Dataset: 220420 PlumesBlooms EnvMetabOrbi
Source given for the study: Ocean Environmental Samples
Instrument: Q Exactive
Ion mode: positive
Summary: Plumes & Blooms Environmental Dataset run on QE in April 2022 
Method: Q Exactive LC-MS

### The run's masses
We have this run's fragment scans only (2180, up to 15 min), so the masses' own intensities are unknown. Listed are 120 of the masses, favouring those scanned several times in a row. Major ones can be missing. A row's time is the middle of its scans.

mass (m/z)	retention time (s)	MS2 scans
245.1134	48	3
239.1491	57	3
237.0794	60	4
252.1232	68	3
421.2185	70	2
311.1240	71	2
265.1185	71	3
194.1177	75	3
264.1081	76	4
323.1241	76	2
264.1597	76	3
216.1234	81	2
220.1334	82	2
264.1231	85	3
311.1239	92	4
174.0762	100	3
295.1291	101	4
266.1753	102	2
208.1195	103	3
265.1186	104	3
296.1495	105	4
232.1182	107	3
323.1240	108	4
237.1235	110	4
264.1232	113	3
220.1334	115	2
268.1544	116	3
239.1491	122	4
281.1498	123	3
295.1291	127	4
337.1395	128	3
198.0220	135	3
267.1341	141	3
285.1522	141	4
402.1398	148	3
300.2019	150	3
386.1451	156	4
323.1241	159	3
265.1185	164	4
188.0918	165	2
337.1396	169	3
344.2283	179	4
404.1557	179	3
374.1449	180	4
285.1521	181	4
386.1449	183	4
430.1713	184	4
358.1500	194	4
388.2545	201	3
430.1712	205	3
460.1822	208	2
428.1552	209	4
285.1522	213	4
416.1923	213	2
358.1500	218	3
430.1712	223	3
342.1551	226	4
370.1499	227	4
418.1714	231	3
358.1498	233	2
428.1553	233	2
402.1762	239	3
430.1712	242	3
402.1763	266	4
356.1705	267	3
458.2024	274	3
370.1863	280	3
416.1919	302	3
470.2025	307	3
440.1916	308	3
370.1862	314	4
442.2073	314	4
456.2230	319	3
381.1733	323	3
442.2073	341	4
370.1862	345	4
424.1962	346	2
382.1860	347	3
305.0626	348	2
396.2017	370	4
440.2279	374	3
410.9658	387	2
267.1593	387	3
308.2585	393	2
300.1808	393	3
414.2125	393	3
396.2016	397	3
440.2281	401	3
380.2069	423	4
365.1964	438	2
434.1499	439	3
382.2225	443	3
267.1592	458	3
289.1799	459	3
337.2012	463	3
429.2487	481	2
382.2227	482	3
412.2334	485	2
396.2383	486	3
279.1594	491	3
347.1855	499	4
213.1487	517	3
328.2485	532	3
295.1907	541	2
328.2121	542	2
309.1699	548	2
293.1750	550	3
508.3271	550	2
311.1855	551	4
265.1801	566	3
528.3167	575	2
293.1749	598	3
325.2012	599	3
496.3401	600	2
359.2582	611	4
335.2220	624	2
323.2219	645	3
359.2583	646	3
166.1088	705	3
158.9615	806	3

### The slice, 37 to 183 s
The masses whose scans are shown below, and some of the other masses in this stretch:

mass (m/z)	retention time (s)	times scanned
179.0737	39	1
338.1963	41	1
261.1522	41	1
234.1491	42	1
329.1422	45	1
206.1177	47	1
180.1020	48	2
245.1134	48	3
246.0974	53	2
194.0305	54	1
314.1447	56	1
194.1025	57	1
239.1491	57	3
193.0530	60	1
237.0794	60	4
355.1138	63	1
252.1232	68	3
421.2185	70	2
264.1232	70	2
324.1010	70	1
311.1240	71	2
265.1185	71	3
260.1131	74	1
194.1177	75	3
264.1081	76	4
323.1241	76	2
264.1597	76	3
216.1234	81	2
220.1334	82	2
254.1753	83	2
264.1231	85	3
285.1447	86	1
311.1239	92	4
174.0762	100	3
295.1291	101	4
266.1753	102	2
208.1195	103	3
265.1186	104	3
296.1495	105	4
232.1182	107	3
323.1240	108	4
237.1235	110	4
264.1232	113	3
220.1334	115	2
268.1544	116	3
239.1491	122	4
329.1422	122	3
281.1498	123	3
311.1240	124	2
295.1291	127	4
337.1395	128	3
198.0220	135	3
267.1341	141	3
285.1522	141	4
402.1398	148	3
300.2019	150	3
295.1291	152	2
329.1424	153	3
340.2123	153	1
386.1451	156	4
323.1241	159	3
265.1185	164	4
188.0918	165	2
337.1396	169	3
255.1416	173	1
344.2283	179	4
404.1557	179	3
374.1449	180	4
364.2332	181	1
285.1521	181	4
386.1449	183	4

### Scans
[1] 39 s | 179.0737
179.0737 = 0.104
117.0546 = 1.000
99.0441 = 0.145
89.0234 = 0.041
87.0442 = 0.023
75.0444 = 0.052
[M+H]+ of C7H14O3S; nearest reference C[S+](C)CCC(O)CC(=O)[O-], or a close isomer.
Peaks: 75.0444 C3H7O2+; 87.0442 C4H7O2+; 89.0234 C3H5O3+; 99.0441 C5H7O2+; 117.0546 C5H9O3+; 179.0737 C7H15O3S+ precursor

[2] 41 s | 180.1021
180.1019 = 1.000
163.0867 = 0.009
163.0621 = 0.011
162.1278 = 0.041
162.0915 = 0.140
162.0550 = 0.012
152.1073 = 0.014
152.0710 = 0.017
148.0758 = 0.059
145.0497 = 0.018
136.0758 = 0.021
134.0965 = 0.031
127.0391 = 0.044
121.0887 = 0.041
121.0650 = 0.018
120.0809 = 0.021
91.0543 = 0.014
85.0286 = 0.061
Formula C10H13NO2 ([M+H]+), rings plus double bonds: 5. No structure assigned.
Peaks: 85.0286 C4H5O2+; 91.0543 C7H7+; 120.0809 C8H10N+; 121.0650 C8H9O+; 121.0887 C8H11N+•; 134.0965 C9H12N+; 136.0758 C8H10NO+; 148.0758 C9H10NO+; 152.0710 C8H10NO2+; 152.1073 C9H14NO+; 162.0915 C10H12NO+; 180.1019 C10H14NO2+ precursor

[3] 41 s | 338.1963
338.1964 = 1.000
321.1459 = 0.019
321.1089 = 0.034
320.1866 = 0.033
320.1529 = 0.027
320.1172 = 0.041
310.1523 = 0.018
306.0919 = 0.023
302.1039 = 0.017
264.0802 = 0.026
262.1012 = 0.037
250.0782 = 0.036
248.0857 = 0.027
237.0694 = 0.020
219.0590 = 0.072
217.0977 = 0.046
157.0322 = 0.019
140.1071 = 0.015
Best ion formula, uncertain: C18H28NO5+. This ion alone may not settle the call.

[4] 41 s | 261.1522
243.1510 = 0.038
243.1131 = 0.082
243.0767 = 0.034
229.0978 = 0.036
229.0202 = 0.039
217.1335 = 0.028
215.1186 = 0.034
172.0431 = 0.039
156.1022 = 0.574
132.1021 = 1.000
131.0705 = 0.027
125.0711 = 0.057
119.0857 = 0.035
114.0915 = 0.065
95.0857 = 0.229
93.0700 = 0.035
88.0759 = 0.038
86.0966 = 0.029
Low-mass fragments fit 132.1021 C6H14NO2+, 95.0857 C7H11+.

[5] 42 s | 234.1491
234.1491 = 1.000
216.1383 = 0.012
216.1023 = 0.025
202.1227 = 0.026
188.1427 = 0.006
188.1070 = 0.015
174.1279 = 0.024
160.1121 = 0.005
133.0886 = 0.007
The ion is C14H20NO2+.
Peaks: 160.1121 C11H14N+; 174.1279 C12H16N+; 188.1070 C12H14NO+; 188.1427 C13H18N+; 202.1227 C13H16NO+; 216.1383 C14H18NO+; 234.1491 C14H20NO2+ precursor

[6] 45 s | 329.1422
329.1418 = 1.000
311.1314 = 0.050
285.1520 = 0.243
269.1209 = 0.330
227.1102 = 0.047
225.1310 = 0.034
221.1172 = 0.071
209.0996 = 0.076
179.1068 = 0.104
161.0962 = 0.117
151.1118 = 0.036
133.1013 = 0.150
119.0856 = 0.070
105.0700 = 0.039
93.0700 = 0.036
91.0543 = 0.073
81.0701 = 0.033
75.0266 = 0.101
Candidate ion formulas, none certain: C16H25O5S+, score 0.83. Top candidate: [M+H]+ of C16H24O5S. Under C16H25O5S+: assigned product ions: 311.1314 C16H23O4S+, 285.1520 C15H25O3S+, 269.1209 C14H21O3S+, 227.1102 C12H19O2S+, 225.1310 C13H21OS+, 221.1172 C13H17O3+, 209.0996 C12H17OS+, 179.1068 C11H15O2+, 161.0962 C11H13O+, 151.1118 C10H15O+, 119.0856 C9H11+, 105.0700 C8H9+, 93.0700 C7H9+, 91.0543 C7H7+, 81.0701 C6H9+, 75.0266 C3H7S+. Losses from the precursor: H2O to 311.1314, CO2 to 285.1520, C2H4O2 to 269.1209.

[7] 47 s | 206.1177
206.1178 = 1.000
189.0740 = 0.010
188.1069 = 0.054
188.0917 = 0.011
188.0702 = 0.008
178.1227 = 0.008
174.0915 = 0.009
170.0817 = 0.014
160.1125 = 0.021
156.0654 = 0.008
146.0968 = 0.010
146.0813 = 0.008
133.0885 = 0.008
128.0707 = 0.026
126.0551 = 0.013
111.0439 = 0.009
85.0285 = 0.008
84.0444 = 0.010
The ion is C12H16NO2+.
Peaks: 84.0444 C4H6NO+; 85.0285 C4H5O2+; 111.0439 C6H7O2+; 126.0551 C6H8NO2+; 128.0707 C6H10NO2+; 146.0968 C10H12N+; 160.1125 C11H14N+; 174.0915 C11H12NO+; 178.1227 C11H16NO+; 188.1069 C12H14NO+; 206.1178 C12H16NO2+ precursor

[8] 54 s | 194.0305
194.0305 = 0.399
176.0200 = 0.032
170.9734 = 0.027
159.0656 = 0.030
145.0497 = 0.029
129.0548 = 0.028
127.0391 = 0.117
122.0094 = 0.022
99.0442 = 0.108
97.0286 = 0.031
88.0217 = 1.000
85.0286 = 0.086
Likely formula C6H11NO2S2 ([M+H]+, ion C6H12NO2S2+).
Possible structures for C6H11NO2S2 [M+H]+ (probability): 3-(dimethylcarbamothioylsulfanyl)propanoic acid, CN(C)C(=S)SCCC(=O)O 35%; other 65%
Peaks: 85.0286 C4H5O2+; 88.0217 C3H6NS+; 99.0442 C5H7O2+; 194.0305 C6H12NO2S2+ precursor

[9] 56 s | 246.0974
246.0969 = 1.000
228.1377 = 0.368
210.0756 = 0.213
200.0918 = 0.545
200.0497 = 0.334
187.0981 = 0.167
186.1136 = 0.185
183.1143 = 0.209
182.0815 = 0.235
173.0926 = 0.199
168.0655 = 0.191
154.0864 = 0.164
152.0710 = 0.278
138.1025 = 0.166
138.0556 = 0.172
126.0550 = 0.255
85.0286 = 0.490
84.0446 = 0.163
The ion is C10H16NO6+.
Peaks: 84.0446 C4H6NO+; 85.0286 C4H5O2+; 126.0550 C6H8NO2+; 138.0556 C7H8NO2+; 152.0710 C8H10NO2+; 154.0864 C8H12NO2+; 168.0655 C8H10NO3+; 182.0815 C9H12NO3+; 200.0918 C9H14NO4+; 210.0756 C10H12NO4+; 246.0969 C10H16NO6+ precursor

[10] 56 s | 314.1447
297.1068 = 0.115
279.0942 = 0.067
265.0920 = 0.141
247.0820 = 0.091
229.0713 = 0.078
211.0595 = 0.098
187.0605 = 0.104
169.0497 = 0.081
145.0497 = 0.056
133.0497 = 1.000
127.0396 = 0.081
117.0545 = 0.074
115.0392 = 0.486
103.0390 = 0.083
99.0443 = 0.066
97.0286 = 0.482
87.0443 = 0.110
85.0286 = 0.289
Likely formula C11H20O9 ([M+NH4]+, ion C11H24NO9+).
Peaks: 85.0286 C4H5O2+; 87.0443 C4H7O2+; 97.0286 C5H5O2+; 99.0443 C5H7O2+; 103.0390 C4H7O3+; 115.0392 C5H7O3+; 117.0545 C5H9O3+; 127.0396 C6H7O3+; 133.0497 C5H9O4+; 145.0497 C6H9O4+; 169.0497 C8H9O4+; 187.0605 C8H11O5+; 211.0595 C10H11O5+; 229.0713 C10H13O6+; 247.0820 C10H15O7+; 265.0920 C10H17O8+

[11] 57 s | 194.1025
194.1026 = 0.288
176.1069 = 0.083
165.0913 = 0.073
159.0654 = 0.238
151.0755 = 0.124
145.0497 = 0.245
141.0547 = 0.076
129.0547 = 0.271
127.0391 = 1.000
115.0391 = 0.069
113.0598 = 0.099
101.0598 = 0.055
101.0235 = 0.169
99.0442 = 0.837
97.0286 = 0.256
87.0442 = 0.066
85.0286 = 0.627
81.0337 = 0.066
Likely formula C7H12O5 ([M+NH4]+, ion C7H16NO5+).
Peaks: 81.0337 C5H5O+; 85.0286 C4H5O2+; 87.0442 C4H7O2+; 97.0286 C5H5O2+; 99.0442 C5H7O2+; 101.0235 C4H5O3+; 101.0598 C5H9O2+; 113.0598 C6H9O2+; 115.0391 C5H7O3+; 127.0391 C6H7O3+; 129.0547 C6H9O3+; 141.0547 C7H9O3+; 145.0497 C6H9O4+; 159.0654 C7H11O4+; 194.1026 C7H16NO5+ precursor

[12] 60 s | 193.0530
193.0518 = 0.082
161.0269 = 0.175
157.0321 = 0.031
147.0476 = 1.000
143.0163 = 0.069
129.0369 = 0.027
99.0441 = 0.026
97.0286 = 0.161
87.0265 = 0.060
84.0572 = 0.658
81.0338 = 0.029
Likely formula C7H12O4S ([M+H]+, ion C7H13O4S+).
Peaks: 87.0265 C4H7S+; 97.0286 C5H5O2+; 143.0163 C6H7O2S+; 147.0476 C6H11O2S+; 161.0269 C6H9O3S+; 193.0518 C7H13O4S+ precursor

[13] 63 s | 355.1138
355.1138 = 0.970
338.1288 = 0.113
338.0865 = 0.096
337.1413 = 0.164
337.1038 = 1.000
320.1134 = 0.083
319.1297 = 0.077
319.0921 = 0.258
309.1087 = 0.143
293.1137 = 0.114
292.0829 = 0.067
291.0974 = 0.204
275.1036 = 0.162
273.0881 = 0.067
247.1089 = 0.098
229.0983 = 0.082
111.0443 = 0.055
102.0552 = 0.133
Likely formula C15H18N2O8 ([M+H]+, ion C15H19N2O8+).
Peaks: 102.0552 C4H8NO2+; 111.0443 C6H7O2+; 229.0983 C13H13N2O2+; 247.1089 C13H15N2O3+; 273.0881 C14H13N2O4+; 275.1036 C14H15N2O4+; 291.0974 C14H15N2O5+; 293.1137 C14H17N2O5+; 309.1087 C14H17N2O6+; 319.0921 C15H15N2O6+; 337.1038 C15H17N2O7+; 338.0865 C15H16NO8+; 355.1138 C15H19N2O8+ precursor

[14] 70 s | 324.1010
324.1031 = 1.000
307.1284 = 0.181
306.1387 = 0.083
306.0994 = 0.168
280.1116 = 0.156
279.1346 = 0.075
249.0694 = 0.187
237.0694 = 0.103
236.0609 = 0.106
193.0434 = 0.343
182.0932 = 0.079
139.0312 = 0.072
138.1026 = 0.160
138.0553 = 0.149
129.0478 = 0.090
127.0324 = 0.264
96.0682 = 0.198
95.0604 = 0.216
Best ion formula, uncertain: C14H18N3O4S+. This scan alone may not settle the call.
Peaks: 95.0604 C5H7N2+; 127.0324 C5H7N2S+; 129.0478 C5H9N2S+; 138.0553 C7H8NO2+; 138.1026 C7H12N3+; 182.0932 C8H12N3O2+; 193.0434 C9H9N2OS+; 236.0609 C11H12N2O2S+•; 237.0694 C11H13N2O2S+; 249.0694 C12H13N2O2S+; 280.1116 C13H18N3O2S+; 324.1031 C14H18N3O4S+ precursor

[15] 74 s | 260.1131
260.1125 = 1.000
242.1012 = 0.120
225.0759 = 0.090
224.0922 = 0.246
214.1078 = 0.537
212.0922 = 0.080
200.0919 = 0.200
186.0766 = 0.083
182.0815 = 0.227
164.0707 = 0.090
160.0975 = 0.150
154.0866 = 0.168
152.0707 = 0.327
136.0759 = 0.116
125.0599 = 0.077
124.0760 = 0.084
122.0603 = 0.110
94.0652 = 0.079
Likely formula C11H17NO6 ([M+H]+, ion C11H18NO6+).
Peaks: 94.0652 C6H8N+; 122.0603 C7H8NO+; 124.0760 C7H10NO+; 125.0599 C7H9O2+; 136.0759 C8H10NO+; 152.0707 C8H10NO2+; 154.0866 C8H12NO2+; 160.0975 C7H14NO3+; 164.0707 C9H10NO2+; 182.0815 C9H12NO3+; 186.0766 C8H12NO4+; 200.0919 C9H14NO4+; 212.0922 C10H14NO4+; 214.1078 C10H16NO4+; 224.0922 C11H14NO4+; 225.0759 C11H13O5+; 260.1125 C11H18NO6+ precursor

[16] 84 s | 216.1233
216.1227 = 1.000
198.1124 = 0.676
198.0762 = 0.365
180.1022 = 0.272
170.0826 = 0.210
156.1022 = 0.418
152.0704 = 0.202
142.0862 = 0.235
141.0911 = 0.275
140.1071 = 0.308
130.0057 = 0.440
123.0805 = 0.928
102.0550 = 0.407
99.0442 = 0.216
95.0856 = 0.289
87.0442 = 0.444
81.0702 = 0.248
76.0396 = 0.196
The ion is C10H18NO4+.
Peaks: 76.0396 C2H6NO2+; 81.0702 C6H9+; 87.0442 C4H7O2+; 95.0856 C7H11+; 99.0442 C5H7O2+; 102.0550 C4H8NO2+; 123.0805 C8H11O+; 140.1071 C8H14NO+; 141.0911 C8H13O2+; 142.0862 C7H12NO2+; 152.0704 C8H10NO2+; 156.1022 C8H14NO2+; 180.1022 C10H14NO2+; 198.1124 C10H16NO3+; 216.1227 C10H18NO4+ precursor

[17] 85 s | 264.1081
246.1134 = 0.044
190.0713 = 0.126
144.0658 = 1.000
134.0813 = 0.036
Likely formula C10H17NO7 ([M+H]+, ion C10H18NO7+).
Possible structures for C10H17NO7 [M+H]+ (probability): CC(O)C(NC(CCCC(=O)O)C(=O)O)C(=O)O 10%; 2-acetamido-5-(2,3-dihydroxypropoxy)-5-oxopentanoic acid, CC(=O)NC(CCC(=O)OCC(O)CO)C(=O)O 8%; other 82%
Peaks: 144.0658 C6H10NO3+; 190.0713 C7H12NO5+

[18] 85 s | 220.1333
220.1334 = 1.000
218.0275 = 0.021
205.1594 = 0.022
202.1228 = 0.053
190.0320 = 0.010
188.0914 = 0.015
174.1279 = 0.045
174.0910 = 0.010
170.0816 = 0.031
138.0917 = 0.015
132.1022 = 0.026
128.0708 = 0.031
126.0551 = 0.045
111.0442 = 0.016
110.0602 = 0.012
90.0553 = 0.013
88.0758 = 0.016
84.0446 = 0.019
The ion is C13H18NO2+.
Peaks: 84.0446 C4H6NO+; 88.0758 C4H10NO+; 90.0553 C3H8NO2+; 110.0602 C6H8NO+; 111.0442 C6H7O2+; 126.0551 C6H8NO2+; 128.0708 C6H10NO2+; 132.1022 C6H14NO2+; 138.0917 C8H12NO+; 174.0910 C11H12NO+; 174.1279 C12H16N+; 202.1228 C13H16NO+; 220.1334 C13H18NO2+ precursor

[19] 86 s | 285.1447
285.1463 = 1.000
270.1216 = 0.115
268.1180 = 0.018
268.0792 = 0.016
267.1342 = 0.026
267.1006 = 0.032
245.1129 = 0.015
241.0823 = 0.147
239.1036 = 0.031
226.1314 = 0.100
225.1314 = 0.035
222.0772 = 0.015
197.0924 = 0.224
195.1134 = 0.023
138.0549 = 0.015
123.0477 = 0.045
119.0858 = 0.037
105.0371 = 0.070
Likely formula C13H20N2O5 ([M+H]+, ion C13H21N2O5+). Class: Carboxylic acids and derivatives.
Possible structures for C13H20N2O5 [M+H]+ (probability): Palythene, CC=CNC1=C(OC)C(=NCC(=O)O)CC(O)(CO)C1 46%; other 54%
Peaks: 119.0858 C9H11+; 138.0549 C7H8NO2+; 195.1134 C10H15N2O2+; 197.0924 C9H13N2O3+; 222.0772 C11H12NO4+; 226.1314 C11H18N2O3+•; 239.1036 C11H15N2O4+; 241.0823 C10H13N2O5+; 245.1129 C10H17N2O5+; 267.1342 C13H19N2O4+; 268.1180 C13H18NO5+; 270.1216 C12H18N2O5+•; 285.1463 C13H21N2O5+ precursor

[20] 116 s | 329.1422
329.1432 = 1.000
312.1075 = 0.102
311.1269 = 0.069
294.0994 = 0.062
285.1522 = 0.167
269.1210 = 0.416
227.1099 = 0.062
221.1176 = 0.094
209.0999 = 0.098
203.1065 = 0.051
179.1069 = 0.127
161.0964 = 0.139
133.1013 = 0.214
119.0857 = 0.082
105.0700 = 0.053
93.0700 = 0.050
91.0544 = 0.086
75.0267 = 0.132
Candidate ion formulas, none certain: C16H25O5S+, score 0.61. Top candidate: [M+H]+ of C16H24O5S. Under C16H25O5S+: assigned product ions: 285.1522 C15H25O3S+, 269.1210 C14H21O3S+, 227.1099 C12H19O2S+, 221.1176 C13H17O3+, 209.0999 C12H17OS+, 203.1065 C13H15O2+, 179.1069 C11H15O2+, 161.0964 C11H13O+, 119.0857 C9H11+, 105.0700 C8H9+, 93.0700 C7H9+, 91.0544 C7H7+, 75.0267 C3H7S+. Losses from the precursor: CO2 to 285.1522, C2H4O2 to 269.1210.

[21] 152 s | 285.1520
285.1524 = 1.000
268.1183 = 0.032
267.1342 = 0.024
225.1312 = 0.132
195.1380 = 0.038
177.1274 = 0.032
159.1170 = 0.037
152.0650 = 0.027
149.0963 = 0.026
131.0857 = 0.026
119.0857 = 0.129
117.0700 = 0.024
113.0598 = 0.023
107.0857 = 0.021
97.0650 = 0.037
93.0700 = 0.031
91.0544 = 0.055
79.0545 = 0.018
Best ion formula, uncertain: C15H25O3S+.
Peaks: 79.0545 C6H7+; 91.0544 C7H7+; 93.0700 C7H9+; 97.0650 C6H9O+; 107.0857 C8H11+; 113.0598 C6H9O2+; 117.0700 C9H9+; 119.0857 C9H11+; 131.0857 C10H11+; 149.0963 C10H13O+; 152.0650 C9H12S+•; 159.1170 C12H15+; 177.1274 C12H17O+; 195.1380 C12H19O2+; 225.1312 C13H21OS+; 285.1524 C15H25O3S+ precursor

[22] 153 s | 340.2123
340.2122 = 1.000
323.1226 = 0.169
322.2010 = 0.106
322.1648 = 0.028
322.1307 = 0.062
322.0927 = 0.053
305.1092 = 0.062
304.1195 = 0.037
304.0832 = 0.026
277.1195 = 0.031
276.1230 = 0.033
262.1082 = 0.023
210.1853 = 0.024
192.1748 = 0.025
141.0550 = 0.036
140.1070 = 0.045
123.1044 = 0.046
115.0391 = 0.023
Best ion formula, uncertain: C18H30NO5+.

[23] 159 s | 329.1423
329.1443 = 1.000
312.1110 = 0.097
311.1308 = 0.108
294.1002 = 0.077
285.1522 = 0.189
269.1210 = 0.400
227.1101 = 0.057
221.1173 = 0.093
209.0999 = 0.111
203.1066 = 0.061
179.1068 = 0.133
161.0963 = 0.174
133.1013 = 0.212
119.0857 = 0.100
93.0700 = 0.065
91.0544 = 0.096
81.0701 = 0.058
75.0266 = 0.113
Candidate ion formulas, none certain: C16H25O5S+, score 0.76. Under C16H25O5S+: fragments: 311.1308 C16H23O4S+, 285.1522 C15H25O3S+, 269.1210 C14H21O3S+, 227.1101 C12H19O2S+, 221.1173 C13H17O3+, 209.0999 C12H17OS+, 203.1066 C13H15O2+, 179.1068 C11H15O2+, 161.0963 C11H13O+, 119.0857 C9H11+, 93.0700 C7H9+, 91.0544 C7H7+, 81.0701 C6H9+, 75.0266 C3H7S+. Losses from the precursor: H2O to 311.1308, CO2 to 285.1522, C2H4O2 to 269.1210.

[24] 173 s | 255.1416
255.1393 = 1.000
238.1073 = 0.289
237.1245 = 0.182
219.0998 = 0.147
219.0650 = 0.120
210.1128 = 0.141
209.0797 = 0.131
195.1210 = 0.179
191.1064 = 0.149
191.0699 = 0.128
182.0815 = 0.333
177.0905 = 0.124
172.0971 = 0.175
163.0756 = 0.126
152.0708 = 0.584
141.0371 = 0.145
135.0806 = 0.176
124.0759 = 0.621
Losses from the precursor: C2H4O2 to 195.1210. Low-mass fragments fit 172.0971 C8H14NO3+, 135.0806 C9H11O+.

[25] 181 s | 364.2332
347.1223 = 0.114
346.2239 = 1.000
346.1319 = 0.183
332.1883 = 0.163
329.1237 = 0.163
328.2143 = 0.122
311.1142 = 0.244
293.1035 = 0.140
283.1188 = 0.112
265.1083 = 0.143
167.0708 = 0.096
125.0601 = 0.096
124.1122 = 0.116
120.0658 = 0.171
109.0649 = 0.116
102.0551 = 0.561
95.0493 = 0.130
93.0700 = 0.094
Best ion formula, uncertain: C17H34NO7+.

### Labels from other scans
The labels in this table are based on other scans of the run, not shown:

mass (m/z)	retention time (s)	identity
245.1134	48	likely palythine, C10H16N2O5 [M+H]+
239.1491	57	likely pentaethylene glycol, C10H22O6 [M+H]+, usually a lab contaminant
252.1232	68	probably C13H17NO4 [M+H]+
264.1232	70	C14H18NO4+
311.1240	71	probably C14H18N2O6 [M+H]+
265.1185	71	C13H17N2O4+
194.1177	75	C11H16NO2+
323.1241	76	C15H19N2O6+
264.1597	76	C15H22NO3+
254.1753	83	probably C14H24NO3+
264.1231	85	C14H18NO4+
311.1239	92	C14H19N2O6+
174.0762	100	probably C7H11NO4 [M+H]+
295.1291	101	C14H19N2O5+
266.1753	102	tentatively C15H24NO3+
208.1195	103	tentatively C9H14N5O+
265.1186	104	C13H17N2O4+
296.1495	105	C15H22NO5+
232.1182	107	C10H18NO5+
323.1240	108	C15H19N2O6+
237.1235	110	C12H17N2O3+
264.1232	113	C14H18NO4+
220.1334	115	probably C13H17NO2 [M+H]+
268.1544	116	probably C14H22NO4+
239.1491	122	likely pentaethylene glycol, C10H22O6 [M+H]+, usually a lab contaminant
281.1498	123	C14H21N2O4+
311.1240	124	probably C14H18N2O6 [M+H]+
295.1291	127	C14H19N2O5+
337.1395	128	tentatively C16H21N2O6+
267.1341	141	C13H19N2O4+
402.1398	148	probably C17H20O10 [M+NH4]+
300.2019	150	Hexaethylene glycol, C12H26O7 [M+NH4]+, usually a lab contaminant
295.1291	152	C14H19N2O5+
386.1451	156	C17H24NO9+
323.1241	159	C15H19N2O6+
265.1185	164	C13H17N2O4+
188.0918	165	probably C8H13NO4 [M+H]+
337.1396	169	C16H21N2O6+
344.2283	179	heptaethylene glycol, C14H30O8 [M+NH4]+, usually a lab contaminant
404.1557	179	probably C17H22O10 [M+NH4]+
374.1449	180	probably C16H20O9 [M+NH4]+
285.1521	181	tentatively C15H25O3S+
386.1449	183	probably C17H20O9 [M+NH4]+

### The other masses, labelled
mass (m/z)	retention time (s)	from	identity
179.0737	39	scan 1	tentatively C[S+](C)CCC(O)CC(=O)[O-] or an isomer, C7H14O3S [M+H]+
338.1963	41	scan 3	tentatively C18H28NO5+
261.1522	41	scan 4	not assigned
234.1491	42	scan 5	C14H20NO2+
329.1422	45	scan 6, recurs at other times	not assigned (perhaps background, or a peak's tail)
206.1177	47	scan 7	C12H16NO2+
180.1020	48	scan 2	probably C10H13NO2 [M+H]+
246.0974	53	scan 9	C10H16NO6+
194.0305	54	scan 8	probably C6H11NO2S2 [M+H]+
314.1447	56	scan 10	probably C11H20O9 [M+NH4]+
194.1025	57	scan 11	probably C7H12O5 [M+NH4]+
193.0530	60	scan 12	probably C7H12O4S [M+H]+
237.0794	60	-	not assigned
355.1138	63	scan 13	probably C15H18N2O8 [M+H]+
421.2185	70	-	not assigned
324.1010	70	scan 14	tentatively C14H18N3O4S+
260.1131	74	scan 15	probably C11H17NO6 [M+H]+
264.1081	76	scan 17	probably C10H17NO7 [M+H]+
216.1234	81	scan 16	C10H18NO4+
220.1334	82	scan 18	C13H18NO2+
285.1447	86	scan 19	probably C13H20N2O5 [M+H]+
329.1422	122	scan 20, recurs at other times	not assigned (perhaps background, or a peak's tail)
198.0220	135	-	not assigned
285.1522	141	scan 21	tentatively C15H25O3S+
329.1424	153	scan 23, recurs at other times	not assigned (perhaps background, or a peak's tail)
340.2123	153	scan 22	tentatively C18H30NO5+
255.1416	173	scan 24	not assigned
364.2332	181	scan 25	tentatively C17H34NO7+